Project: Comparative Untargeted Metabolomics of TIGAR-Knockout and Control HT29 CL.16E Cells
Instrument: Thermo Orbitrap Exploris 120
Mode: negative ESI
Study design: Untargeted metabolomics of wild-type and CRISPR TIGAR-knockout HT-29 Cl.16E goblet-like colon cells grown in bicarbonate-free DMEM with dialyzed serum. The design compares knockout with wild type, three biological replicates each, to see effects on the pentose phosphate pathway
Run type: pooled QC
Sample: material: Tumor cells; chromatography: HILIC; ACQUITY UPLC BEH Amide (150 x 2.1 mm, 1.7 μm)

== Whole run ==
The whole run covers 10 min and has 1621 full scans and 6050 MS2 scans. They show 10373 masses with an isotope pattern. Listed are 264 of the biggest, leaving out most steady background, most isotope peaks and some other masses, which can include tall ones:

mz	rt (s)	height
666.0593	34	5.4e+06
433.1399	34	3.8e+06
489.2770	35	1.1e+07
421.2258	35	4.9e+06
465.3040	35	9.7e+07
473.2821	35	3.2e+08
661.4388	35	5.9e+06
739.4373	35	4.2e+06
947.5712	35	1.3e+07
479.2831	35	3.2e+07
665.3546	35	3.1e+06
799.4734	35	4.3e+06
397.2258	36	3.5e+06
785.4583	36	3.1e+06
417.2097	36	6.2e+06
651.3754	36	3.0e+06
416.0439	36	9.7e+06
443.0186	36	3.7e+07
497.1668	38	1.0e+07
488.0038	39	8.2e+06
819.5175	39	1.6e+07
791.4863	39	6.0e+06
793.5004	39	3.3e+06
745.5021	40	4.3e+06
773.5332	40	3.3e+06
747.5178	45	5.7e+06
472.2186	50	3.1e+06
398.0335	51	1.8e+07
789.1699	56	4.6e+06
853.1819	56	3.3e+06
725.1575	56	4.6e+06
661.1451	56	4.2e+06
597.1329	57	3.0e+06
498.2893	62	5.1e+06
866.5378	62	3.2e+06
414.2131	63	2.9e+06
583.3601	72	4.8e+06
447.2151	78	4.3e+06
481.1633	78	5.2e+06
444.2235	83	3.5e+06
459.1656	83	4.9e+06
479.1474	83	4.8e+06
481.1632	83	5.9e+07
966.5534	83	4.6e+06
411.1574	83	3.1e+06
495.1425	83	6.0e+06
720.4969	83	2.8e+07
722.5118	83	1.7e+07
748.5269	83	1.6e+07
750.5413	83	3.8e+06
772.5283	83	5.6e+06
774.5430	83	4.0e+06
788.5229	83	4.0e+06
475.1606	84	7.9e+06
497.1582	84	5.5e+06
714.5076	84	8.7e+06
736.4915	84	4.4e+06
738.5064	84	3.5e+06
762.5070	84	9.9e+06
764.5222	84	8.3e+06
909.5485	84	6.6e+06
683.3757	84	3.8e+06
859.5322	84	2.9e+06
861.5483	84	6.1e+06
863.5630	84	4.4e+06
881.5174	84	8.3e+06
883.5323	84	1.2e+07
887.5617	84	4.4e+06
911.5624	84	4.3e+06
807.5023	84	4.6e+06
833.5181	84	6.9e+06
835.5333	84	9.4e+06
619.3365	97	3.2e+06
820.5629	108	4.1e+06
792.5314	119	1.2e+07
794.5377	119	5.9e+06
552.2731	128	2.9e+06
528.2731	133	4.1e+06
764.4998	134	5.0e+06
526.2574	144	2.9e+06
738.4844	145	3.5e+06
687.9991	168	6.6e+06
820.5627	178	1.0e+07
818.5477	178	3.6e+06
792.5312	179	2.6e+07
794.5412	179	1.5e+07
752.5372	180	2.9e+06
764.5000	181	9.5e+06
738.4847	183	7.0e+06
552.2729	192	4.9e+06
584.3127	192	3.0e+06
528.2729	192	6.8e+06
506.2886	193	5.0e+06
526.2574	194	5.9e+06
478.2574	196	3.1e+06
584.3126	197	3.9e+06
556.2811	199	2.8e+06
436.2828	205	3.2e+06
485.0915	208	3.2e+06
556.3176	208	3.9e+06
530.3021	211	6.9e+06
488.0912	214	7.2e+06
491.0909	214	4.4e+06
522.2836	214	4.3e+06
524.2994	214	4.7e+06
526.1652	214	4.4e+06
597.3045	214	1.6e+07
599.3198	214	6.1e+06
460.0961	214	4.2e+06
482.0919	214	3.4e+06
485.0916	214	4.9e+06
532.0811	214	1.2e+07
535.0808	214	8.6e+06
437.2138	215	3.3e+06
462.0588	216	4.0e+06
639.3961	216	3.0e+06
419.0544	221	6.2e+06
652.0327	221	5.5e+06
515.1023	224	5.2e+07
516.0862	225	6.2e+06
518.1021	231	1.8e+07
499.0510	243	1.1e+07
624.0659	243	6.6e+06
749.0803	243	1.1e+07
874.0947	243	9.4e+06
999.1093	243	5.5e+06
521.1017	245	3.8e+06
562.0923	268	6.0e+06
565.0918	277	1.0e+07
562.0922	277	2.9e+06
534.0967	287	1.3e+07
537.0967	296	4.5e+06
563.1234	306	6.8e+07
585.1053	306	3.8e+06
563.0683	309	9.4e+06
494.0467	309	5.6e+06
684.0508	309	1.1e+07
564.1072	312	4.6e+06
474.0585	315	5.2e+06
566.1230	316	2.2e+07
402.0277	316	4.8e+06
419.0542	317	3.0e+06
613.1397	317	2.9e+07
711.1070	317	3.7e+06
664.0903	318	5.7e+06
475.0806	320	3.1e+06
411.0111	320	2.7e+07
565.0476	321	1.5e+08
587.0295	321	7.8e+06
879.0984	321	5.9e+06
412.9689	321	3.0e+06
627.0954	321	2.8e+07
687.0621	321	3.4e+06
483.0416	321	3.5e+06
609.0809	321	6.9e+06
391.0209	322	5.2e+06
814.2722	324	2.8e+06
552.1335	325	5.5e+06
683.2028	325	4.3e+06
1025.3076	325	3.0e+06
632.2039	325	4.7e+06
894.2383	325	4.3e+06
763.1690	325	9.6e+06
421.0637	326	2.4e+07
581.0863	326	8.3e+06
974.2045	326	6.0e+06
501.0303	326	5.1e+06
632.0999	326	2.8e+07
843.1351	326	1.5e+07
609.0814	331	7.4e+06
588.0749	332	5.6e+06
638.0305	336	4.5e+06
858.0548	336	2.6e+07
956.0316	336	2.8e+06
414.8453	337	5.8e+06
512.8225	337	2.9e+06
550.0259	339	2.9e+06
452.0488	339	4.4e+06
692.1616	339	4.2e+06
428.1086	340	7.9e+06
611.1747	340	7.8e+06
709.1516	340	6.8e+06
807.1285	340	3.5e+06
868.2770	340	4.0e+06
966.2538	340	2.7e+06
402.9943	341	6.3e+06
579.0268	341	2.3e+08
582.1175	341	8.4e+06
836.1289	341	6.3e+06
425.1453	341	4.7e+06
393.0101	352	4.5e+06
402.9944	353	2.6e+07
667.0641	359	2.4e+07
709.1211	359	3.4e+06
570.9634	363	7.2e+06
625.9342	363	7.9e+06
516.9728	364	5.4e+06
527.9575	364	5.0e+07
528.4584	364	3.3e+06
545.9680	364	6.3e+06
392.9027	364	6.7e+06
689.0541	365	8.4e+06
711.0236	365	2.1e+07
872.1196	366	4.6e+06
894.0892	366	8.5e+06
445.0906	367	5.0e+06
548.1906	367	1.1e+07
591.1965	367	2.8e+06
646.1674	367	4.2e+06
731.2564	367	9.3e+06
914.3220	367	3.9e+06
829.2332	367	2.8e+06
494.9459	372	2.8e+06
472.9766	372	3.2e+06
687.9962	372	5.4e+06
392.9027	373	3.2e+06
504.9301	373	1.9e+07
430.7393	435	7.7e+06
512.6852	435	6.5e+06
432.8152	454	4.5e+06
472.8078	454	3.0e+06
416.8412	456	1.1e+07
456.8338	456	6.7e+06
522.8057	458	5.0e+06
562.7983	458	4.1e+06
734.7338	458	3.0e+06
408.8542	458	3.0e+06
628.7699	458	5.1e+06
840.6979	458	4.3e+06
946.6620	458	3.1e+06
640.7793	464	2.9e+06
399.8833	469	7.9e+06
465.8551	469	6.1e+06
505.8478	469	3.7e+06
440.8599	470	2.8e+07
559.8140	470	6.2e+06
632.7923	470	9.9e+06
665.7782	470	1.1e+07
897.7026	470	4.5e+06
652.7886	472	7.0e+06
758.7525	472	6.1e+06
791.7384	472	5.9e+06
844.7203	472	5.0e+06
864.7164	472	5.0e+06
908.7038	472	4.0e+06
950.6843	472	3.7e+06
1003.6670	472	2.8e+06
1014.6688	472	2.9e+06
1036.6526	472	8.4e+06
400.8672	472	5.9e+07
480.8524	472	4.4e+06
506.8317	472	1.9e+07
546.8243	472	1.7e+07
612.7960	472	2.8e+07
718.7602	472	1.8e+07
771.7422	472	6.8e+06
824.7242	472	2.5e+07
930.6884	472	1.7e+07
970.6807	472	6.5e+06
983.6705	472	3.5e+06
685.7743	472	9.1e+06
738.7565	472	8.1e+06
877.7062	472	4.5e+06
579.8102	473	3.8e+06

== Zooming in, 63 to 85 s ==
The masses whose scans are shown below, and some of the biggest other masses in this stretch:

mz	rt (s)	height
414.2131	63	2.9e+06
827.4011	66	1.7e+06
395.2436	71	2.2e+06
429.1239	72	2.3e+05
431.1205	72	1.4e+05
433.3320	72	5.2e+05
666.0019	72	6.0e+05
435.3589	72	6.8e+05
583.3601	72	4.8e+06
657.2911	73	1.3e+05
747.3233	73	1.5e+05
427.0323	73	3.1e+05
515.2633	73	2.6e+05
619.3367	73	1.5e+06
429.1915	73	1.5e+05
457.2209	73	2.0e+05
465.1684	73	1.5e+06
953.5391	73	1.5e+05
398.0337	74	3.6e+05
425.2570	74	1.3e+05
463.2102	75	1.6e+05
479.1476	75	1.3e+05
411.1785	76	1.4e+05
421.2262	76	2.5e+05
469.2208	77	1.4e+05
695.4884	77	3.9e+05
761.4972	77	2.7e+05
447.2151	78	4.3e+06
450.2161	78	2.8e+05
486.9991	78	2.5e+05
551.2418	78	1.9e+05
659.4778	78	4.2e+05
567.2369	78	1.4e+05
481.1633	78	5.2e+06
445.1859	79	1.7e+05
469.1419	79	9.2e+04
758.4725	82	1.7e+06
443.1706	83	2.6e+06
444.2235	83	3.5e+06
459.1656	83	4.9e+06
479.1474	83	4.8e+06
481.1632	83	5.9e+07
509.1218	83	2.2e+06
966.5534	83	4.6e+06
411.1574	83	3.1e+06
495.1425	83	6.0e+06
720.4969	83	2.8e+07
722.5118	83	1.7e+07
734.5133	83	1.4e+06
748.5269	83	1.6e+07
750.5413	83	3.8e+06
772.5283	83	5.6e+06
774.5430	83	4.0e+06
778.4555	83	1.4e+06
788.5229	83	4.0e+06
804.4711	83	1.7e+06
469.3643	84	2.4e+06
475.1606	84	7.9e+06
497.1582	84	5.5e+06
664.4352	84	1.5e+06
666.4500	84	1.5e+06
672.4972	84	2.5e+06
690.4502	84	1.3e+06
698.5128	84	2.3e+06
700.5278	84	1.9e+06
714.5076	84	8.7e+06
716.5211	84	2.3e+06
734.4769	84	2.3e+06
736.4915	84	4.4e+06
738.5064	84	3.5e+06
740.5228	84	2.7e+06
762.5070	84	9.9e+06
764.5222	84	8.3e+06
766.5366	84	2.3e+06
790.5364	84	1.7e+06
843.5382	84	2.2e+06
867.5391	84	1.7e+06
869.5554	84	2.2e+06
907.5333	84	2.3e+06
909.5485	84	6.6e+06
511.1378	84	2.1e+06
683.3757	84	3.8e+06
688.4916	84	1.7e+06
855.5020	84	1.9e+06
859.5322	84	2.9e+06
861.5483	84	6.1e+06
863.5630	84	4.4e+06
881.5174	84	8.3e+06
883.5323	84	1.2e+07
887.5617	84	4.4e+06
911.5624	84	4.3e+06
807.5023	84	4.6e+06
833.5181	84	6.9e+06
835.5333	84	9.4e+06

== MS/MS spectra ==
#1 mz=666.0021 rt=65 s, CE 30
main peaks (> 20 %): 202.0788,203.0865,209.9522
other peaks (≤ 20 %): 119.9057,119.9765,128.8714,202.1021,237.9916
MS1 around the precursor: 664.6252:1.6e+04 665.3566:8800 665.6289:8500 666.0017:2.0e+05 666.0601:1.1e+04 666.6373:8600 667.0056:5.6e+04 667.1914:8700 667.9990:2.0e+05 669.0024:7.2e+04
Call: Reads as inorganic or metal-containing ion. This scan alone may not settle the call. Estimated probability 0.78.

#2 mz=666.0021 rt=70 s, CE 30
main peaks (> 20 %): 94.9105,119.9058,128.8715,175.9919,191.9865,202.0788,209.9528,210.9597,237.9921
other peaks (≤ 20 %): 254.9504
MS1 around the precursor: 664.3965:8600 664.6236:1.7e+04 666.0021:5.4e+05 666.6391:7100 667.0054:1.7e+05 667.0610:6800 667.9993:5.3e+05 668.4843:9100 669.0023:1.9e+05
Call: Reads as inorganic or metal-containing ion. Estimated probability 0.80.

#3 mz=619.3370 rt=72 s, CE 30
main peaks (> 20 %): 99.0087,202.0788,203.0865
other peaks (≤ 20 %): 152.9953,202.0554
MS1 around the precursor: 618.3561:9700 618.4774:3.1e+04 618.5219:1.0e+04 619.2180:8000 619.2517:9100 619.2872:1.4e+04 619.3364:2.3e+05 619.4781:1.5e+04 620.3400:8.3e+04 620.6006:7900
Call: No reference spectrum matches. Candidate ion formulas, none certain: C28H57ClO10P- 0.09.

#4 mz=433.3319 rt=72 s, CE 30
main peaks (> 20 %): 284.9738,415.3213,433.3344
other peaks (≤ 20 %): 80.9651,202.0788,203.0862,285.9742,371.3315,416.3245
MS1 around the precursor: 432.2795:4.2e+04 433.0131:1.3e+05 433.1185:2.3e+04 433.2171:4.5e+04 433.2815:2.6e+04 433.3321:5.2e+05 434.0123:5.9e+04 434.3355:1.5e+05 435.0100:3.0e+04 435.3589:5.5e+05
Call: Composition C27H45O4-; not identified further. Estimated probability 0.97.
Assigned peaks: 371.3315: C26H43O- loss of CH2O3 | 415.3213: C27H43O3- loss of H2O | 433.3344: precursor

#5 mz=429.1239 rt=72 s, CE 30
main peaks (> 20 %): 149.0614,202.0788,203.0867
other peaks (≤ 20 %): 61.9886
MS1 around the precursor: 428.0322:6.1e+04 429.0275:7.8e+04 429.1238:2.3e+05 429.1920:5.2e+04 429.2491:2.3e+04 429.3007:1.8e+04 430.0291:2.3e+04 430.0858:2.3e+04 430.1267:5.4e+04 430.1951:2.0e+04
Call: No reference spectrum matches. Candidate ion formulas, none certain: C20H21N4O5S- 0.49; C28H17N2O3- 0.22.

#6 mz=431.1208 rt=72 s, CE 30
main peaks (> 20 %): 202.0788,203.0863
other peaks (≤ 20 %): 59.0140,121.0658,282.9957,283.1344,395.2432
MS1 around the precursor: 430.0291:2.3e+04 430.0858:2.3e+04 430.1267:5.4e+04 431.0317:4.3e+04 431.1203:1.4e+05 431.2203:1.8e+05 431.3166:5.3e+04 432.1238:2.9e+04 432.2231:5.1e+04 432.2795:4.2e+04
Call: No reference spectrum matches. Candidate ion formulas, none certain: C19H19N4O8- 0.71. If right, neutral C19H20N4O8, [M-H]-. Assuming C19H19N4O8-: assigned product ions: 121.0658 C8H9O-, 59.0140 C2H3O2-. The spectrum may be mixed.

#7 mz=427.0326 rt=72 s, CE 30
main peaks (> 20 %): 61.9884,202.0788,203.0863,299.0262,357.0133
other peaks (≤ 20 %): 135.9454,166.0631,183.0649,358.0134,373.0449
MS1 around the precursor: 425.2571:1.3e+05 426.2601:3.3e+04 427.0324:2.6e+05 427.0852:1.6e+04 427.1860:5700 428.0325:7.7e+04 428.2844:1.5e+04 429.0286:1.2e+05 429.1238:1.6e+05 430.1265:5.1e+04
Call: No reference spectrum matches. Formula: undetermined.

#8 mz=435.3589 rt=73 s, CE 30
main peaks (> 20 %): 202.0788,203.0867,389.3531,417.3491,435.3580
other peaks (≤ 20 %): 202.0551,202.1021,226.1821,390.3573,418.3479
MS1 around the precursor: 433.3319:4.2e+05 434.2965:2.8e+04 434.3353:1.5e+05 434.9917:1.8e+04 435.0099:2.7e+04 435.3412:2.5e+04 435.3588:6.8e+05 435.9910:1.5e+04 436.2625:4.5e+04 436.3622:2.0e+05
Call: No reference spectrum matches. Formula: undetermined. Neutral losses: H2O to 417.3491, CH2O2 to 389.3531.

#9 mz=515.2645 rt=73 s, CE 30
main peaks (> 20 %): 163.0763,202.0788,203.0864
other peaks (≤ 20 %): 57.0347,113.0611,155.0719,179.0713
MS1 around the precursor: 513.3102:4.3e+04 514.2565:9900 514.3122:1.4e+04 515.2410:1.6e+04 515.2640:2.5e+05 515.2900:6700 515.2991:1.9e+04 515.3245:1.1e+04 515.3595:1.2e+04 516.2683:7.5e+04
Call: Formula only (level 4): C29H40O8, [M-H]-.
Assigned peaks: 57.0347: C3H5O- | 113.0611: C6H9O2- | 155.0719: C8H11O3- | 163.0763: C10H11O2- | 179.0713: C10H11O3-

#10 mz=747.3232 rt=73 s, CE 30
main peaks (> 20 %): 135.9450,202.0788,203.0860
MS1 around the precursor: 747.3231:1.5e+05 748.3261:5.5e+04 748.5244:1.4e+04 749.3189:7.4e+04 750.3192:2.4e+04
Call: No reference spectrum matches. Candidate ion formulas, none certain: C40H51N4O6S2- 0.13.

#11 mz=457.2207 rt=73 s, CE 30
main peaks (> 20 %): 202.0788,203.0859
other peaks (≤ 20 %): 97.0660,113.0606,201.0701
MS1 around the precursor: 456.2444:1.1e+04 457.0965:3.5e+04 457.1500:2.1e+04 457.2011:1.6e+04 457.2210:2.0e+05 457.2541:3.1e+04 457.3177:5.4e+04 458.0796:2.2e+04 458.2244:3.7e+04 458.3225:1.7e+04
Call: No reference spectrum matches. Candidate ion formulas, none certain: C19H38O10P- 0.61; C20H38ClO9- 0.10. Assuming C19H38O10P-: fragment formulas: 113.0606 C6H9O2-, 97.0660 C6H9O-.

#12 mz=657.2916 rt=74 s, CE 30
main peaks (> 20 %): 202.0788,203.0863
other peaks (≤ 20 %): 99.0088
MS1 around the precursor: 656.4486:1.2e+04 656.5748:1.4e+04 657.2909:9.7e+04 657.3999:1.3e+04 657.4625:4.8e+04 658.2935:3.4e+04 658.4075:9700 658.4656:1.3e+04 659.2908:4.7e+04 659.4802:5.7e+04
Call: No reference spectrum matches. Candidate ion formulas, none certain: C35H45O12- 0.69. If right, neutral C35H46O12, [M-H]-.

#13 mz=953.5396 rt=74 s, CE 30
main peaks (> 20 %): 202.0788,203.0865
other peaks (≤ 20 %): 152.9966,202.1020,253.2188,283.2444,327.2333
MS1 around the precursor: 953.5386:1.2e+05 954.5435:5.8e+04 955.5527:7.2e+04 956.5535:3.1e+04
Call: Tentative composition C50H82O15P-. Estimated probability 0.61.
Assigned peaks: 152.9966: C3H6O5P- | 327.2333: C22H31O2-

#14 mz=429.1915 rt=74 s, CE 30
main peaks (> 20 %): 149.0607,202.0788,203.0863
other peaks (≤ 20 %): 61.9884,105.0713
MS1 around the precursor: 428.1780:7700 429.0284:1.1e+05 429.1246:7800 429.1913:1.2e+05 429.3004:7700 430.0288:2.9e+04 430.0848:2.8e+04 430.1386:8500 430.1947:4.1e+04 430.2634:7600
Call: Tentative composition C24H29O7-. Estimated probability 0.65. The spectrum may be mixed.
Assigned peaks: 105.0713: C8H9- | 149.0607: C9H9O2-

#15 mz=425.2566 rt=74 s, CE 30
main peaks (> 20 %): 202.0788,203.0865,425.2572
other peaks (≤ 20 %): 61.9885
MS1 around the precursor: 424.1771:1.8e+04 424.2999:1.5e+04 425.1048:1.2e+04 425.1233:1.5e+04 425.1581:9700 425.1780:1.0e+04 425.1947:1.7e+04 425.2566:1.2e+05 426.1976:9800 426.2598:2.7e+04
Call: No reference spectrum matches. Candidate ion formulas, none certain: C22H38N2O4P- 0.12.

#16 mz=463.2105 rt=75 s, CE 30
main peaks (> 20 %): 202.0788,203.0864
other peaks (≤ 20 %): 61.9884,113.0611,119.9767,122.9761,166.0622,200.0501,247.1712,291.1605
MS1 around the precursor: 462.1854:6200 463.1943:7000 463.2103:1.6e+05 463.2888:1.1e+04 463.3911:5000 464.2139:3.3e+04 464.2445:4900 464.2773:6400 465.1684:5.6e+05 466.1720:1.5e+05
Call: Tentative composition C24H27N6O4-. Estimated probability 0.58.
Assigned peaks: 113.0611: C6H9O2- | 166.0622: C7H8N3O2- | 247.1712: C16H23O2-
Possible structures for C24H28N6O4 [M-H]- (probability): CNC(=O)c1ccc2c(n1)COCC1CN(Cc3cnc4cc(C(C)O)c(=O)[nH]c4c3)CCN21 (in silico) 11% | CNC(=O)c1ccc2c(n1)COCC1CN(Cc3cnc4cc(CCO)c(=O)[nH]c4c3)CCN21 (in silico) 3% | not listed 86%

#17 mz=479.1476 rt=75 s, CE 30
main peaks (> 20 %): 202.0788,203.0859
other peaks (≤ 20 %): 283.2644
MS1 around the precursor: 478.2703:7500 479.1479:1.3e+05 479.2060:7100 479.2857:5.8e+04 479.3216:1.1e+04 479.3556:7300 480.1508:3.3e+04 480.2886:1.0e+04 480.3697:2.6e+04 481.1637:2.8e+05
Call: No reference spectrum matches. Candidate ion formulas, none certain: C22H27N2O8S- 0.10.

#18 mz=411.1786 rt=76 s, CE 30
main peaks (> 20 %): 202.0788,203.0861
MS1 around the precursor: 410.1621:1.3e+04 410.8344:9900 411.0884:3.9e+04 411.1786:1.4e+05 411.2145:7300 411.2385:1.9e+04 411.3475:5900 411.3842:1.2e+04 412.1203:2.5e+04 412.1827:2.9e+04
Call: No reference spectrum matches. Candidate ion formulas, none certain: C17H32O9P- 0.65. If right, neutral C17H33O9P, [M-H]-.

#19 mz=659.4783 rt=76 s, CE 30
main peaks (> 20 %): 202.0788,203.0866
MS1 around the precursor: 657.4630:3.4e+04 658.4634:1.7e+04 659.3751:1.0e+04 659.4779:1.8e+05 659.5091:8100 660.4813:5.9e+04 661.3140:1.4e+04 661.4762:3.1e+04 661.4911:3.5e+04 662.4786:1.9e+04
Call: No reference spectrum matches. Candidate ion formulas, none certain: C42H63N2O4- 0.29.

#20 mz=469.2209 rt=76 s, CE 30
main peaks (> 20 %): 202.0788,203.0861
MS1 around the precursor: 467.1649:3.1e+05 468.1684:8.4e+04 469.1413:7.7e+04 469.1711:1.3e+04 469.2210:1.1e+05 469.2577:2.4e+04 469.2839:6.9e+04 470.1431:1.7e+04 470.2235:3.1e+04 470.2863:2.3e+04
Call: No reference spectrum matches. Candidate ion formulas, none certain: C20H38O10P- 0.51. If right, neutral C20H39O10P, [M-H]-. The spectrum may be mixed.

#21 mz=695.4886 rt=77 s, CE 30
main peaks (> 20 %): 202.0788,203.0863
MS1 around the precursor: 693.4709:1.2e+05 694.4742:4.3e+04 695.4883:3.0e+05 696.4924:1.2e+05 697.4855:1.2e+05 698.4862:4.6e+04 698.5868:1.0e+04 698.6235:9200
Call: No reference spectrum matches. Candidate ion formulas, none certain: C43H67O7- 0.62; C35H71N2O9S- 0.16. If right, neutral C43H68O7, [M-H]-.

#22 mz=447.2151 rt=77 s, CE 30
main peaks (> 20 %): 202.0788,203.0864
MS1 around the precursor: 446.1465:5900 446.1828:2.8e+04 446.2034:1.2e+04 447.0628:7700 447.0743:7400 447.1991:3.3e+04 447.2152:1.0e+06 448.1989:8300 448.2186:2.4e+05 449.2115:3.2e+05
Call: Likely formula C24H28N6O3 ([M-H]-, ion C24H27N6O3-). Estimated probability 0.70.

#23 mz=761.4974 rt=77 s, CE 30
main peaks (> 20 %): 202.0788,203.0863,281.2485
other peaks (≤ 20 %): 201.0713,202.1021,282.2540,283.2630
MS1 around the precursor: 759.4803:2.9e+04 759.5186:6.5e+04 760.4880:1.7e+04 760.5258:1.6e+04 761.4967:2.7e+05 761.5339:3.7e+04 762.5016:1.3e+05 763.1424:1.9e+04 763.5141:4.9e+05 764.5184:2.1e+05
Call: Tentative composition C40H74O11P-. This ion alone may not settle the call. Estimated probability 0.79.
Assigned peaks: 281.2485: C18H33O2- | 283.2630: C18H35O2-

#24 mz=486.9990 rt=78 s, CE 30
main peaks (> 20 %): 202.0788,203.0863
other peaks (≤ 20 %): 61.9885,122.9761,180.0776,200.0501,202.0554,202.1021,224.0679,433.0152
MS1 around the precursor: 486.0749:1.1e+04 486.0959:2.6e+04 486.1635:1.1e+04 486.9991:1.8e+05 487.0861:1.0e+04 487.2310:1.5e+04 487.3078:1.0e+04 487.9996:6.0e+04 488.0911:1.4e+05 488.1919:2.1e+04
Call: Probably not a sample metabolite as such: copper adduct ion, CuC18H18NO9S-. Estimated probability 0.65.

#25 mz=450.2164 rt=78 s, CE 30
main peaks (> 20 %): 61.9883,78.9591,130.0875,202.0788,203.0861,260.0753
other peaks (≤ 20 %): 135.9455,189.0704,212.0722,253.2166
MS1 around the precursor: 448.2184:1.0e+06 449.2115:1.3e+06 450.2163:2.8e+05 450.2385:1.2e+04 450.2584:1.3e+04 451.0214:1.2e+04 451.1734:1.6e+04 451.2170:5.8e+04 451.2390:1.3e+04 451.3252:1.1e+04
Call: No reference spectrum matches. Formula: undetermined.

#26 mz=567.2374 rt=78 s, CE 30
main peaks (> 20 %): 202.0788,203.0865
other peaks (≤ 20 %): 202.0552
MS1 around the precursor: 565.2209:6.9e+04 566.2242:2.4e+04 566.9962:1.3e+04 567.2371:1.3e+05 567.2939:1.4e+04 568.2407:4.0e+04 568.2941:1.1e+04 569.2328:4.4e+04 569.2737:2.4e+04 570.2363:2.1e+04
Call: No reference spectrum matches. Candidate ion formulas, none certain: C29H40ClO9- 0.09.

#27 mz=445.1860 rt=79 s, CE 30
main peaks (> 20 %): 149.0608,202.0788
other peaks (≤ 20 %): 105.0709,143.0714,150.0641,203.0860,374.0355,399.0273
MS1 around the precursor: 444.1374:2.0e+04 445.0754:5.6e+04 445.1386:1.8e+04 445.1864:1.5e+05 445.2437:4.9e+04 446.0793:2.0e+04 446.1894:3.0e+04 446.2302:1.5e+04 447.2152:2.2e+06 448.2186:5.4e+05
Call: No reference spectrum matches. Formula: undetermined.

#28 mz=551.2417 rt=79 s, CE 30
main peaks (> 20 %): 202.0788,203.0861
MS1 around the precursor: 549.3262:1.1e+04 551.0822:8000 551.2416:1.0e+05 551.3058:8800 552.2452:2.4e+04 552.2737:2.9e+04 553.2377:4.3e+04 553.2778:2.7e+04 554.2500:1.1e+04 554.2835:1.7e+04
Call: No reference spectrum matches. Candidate ion formulas, none certain: C29H40ClO8- 0.10.

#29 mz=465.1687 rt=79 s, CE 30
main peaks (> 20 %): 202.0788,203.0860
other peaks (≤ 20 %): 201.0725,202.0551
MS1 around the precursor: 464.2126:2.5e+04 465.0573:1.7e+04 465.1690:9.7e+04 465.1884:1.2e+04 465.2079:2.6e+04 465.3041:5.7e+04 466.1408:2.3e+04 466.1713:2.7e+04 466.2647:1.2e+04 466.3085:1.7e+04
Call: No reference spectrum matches. Candidate ion formulas, none certain: C22H29N2O7S- 0.20. The spectrum may be mixed.

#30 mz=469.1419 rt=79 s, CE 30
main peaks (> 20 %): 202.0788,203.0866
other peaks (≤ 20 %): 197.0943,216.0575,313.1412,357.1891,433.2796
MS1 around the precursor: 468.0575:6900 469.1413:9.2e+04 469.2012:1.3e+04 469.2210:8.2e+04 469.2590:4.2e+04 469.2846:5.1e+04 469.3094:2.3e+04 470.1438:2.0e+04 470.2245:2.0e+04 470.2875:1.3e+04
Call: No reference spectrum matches. Candidate ion formulas, none certain: C24H22FN2O7- 0.08. The spectrum may be mixed.

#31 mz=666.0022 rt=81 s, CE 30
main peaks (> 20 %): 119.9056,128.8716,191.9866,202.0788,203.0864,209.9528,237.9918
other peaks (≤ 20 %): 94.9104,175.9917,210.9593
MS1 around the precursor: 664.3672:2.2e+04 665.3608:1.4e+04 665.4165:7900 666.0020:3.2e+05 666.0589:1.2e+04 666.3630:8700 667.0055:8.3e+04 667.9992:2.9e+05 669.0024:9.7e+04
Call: Reads as inorganic or metal-containing ion. Estimated probability 0.80.

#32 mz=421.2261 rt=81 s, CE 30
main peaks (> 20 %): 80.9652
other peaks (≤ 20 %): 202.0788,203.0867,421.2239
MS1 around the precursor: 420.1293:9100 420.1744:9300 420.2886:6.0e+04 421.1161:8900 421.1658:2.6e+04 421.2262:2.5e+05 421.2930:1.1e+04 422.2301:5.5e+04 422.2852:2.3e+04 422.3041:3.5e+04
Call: [M-H]- of C20H38O7S; probably Docusate, CCCCC(CC)COC(=O)CC(C(=O)OCC(CC)CCCC)S(=O)(=O)O or a near isomer. Estimated probability 0.81.
Assigned peaks: 80.9652: HO3S- | 421.2239: precursor
Possible structures for C20H38O7S [M-H]- (probability): Docusate, CCCCC(CC)COC(=O)CC(C(=O)OCC(CC)CCCC)S(=O)(=O)O 27% | 1,4-dioctoxy-1,4-dioxobutane-2-sulfonic acid, CCCCCCCCOC(=O)CC(C(=O)OCCCCCCCC)S(=O)(=O)O 6% | 1,4-di(octan-4-yloxy)-1,4-dioxobutane-2-sulfonic acid, CCCCC(CCC)OC(=O)CC(C(=O)OC(CCC)CCCC)S(=O)(=O)O 5% | 2,3-bis(2-ethylhexyl)-2-sulfobutanedioic acid, CCCCC(CC)CC(C(=O)O)C(CC(CC)CCCC)(C(=O)O)S(=O)(=O)O 4% | 1,4-di(octan-3-yloxy)-1,4-dioxobutane-2-sulfonic acid, CCCCCC(CC)OC(=O)CC(C(=O)OC(CC)CCCCC)S(=O)(=O)O 4% | not listed 54%

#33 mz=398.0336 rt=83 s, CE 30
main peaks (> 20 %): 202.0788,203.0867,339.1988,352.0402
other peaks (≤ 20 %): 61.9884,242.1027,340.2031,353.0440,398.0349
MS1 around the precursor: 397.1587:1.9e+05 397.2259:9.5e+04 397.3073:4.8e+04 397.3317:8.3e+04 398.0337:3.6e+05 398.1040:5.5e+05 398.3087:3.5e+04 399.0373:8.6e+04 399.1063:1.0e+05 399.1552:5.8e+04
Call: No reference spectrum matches. Candidate ion formulas, none certain: C19H12NO7S- 0.27. The spectrum may be mixed.

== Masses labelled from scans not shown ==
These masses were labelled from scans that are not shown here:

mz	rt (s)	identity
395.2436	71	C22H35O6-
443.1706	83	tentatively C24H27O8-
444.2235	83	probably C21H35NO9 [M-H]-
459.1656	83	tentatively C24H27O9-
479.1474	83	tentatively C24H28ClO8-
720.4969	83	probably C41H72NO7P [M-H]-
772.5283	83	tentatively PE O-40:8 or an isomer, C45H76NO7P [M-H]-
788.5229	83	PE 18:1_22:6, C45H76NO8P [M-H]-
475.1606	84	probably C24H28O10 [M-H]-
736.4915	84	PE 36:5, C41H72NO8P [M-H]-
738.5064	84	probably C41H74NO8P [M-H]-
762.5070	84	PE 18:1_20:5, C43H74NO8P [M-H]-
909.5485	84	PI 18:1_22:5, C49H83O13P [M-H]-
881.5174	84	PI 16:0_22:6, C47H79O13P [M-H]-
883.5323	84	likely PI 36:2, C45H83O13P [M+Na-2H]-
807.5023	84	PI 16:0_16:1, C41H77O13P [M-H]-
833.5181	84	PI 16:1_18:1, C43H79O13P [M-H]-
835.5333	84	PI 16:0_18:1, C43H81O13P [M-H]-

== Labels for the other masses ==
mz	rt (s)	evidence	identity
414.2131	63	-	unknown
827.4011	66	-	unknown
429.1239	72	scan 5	unknown
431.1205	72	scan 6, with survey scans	probably an isotope peak of 429.1239
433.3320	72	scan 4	C27H45O4-
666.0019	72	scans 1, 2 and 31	probably an inorganic or metal-containing ion
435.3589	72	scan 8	unknown
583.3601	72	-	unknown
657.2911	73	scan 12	unknown
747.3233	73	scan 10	unknown
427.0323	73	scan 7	unknown
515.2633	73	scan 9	probably C29H40O8 [M-H]-
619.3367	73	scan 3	unknown
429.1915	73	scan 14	tentatively C24H29O7- (the spectrum may be mixed)
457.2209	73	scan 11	unknown
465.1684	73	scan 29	unknown
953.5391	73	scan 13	tentatively C50H82O15P-
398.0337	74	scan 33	unknown
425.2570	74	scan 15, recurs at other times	unknown (perhaps background, or a peak's tail)
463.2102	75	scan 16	tentatively C24H27N6O4-
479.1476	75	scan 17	unknown
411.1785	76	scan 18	unknown
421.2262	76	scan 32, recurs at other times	likely Docusate or an isomer, C20H38O7S [M-H]-, usually a lab contaminant (perhaps background, or a peak's tail)
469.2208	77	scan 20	unknown
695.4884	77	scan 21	unknown
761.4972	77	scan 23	tentatively C40H74O11P-
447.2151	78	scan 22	probably C24H28N6O3 [M-H]-
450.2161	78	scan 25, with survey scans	probably an isotope peak of 447.2151
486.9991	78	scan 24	probably a copper adduct ion
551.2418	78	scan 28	unknown
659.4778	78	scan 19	unknown
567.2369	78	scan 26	unknown
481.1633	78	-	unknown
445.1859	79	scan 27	unknown
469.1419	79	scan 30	unknown
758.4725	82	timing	probably [M+Na-2H]- of the molecule that gives 736.4915 (PE 36:5)
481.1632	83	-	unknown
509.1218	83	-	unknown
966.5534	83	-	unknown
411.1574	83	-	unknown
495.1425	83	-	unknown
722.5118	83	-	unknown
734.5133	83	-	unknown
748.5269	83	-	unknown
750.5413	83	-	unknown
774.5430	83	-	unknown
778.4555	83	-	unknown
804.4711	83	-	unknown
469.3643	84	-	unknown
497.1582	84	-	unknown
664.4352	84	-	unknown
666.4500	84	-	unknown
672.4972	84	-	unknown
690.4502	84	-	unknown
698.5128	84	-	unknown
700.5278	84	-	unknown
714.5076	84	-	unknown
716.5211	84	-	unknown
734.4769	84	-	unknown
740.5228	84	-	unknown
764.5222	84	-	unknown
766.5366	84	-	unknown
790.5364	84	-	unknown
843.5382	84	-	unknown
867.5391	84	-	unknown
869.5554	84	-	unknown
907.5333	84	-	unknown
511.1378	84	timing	probably [M+Cl]- of the molecule that gives 475.1606 (C24H28O10)
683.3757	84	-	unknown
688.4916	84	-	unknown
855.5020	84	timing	probably [M+Na-2H]- of the molecule that gives 833.5181 (PI 16:1_18:1)
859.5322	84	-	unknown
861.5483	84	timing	probably [M-H]- of the molecule that gives 883.5323 (likely PI 36:2)
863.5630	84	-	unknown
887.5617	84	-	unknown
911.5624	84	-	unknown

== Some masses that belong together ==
- At 84 s, 2 masses probably come from one molecule, PE 36:5 (C41H72NO8P): 736.4915 [M-H]- and 758.4725 [M+Na-2H]-.
- At 84 s, 2 masses probably come from one molecule, C24H28O10: 475.1606 [M-H]- and 511.1378 [M+Cl]-.
- At 84 s, 2 masses probably come from one molecule, likely PI 36:2 (C45H83O13P): 883.5323 [M+Na-2H]- and 861.5483 [M-H]-.
- At 84 s, 2 masses probably come from one molecule, PI 16:1_18:1 (C43H79O13P): 833.5181 [M-H]- and 855.5020 [M+Na-2H]-.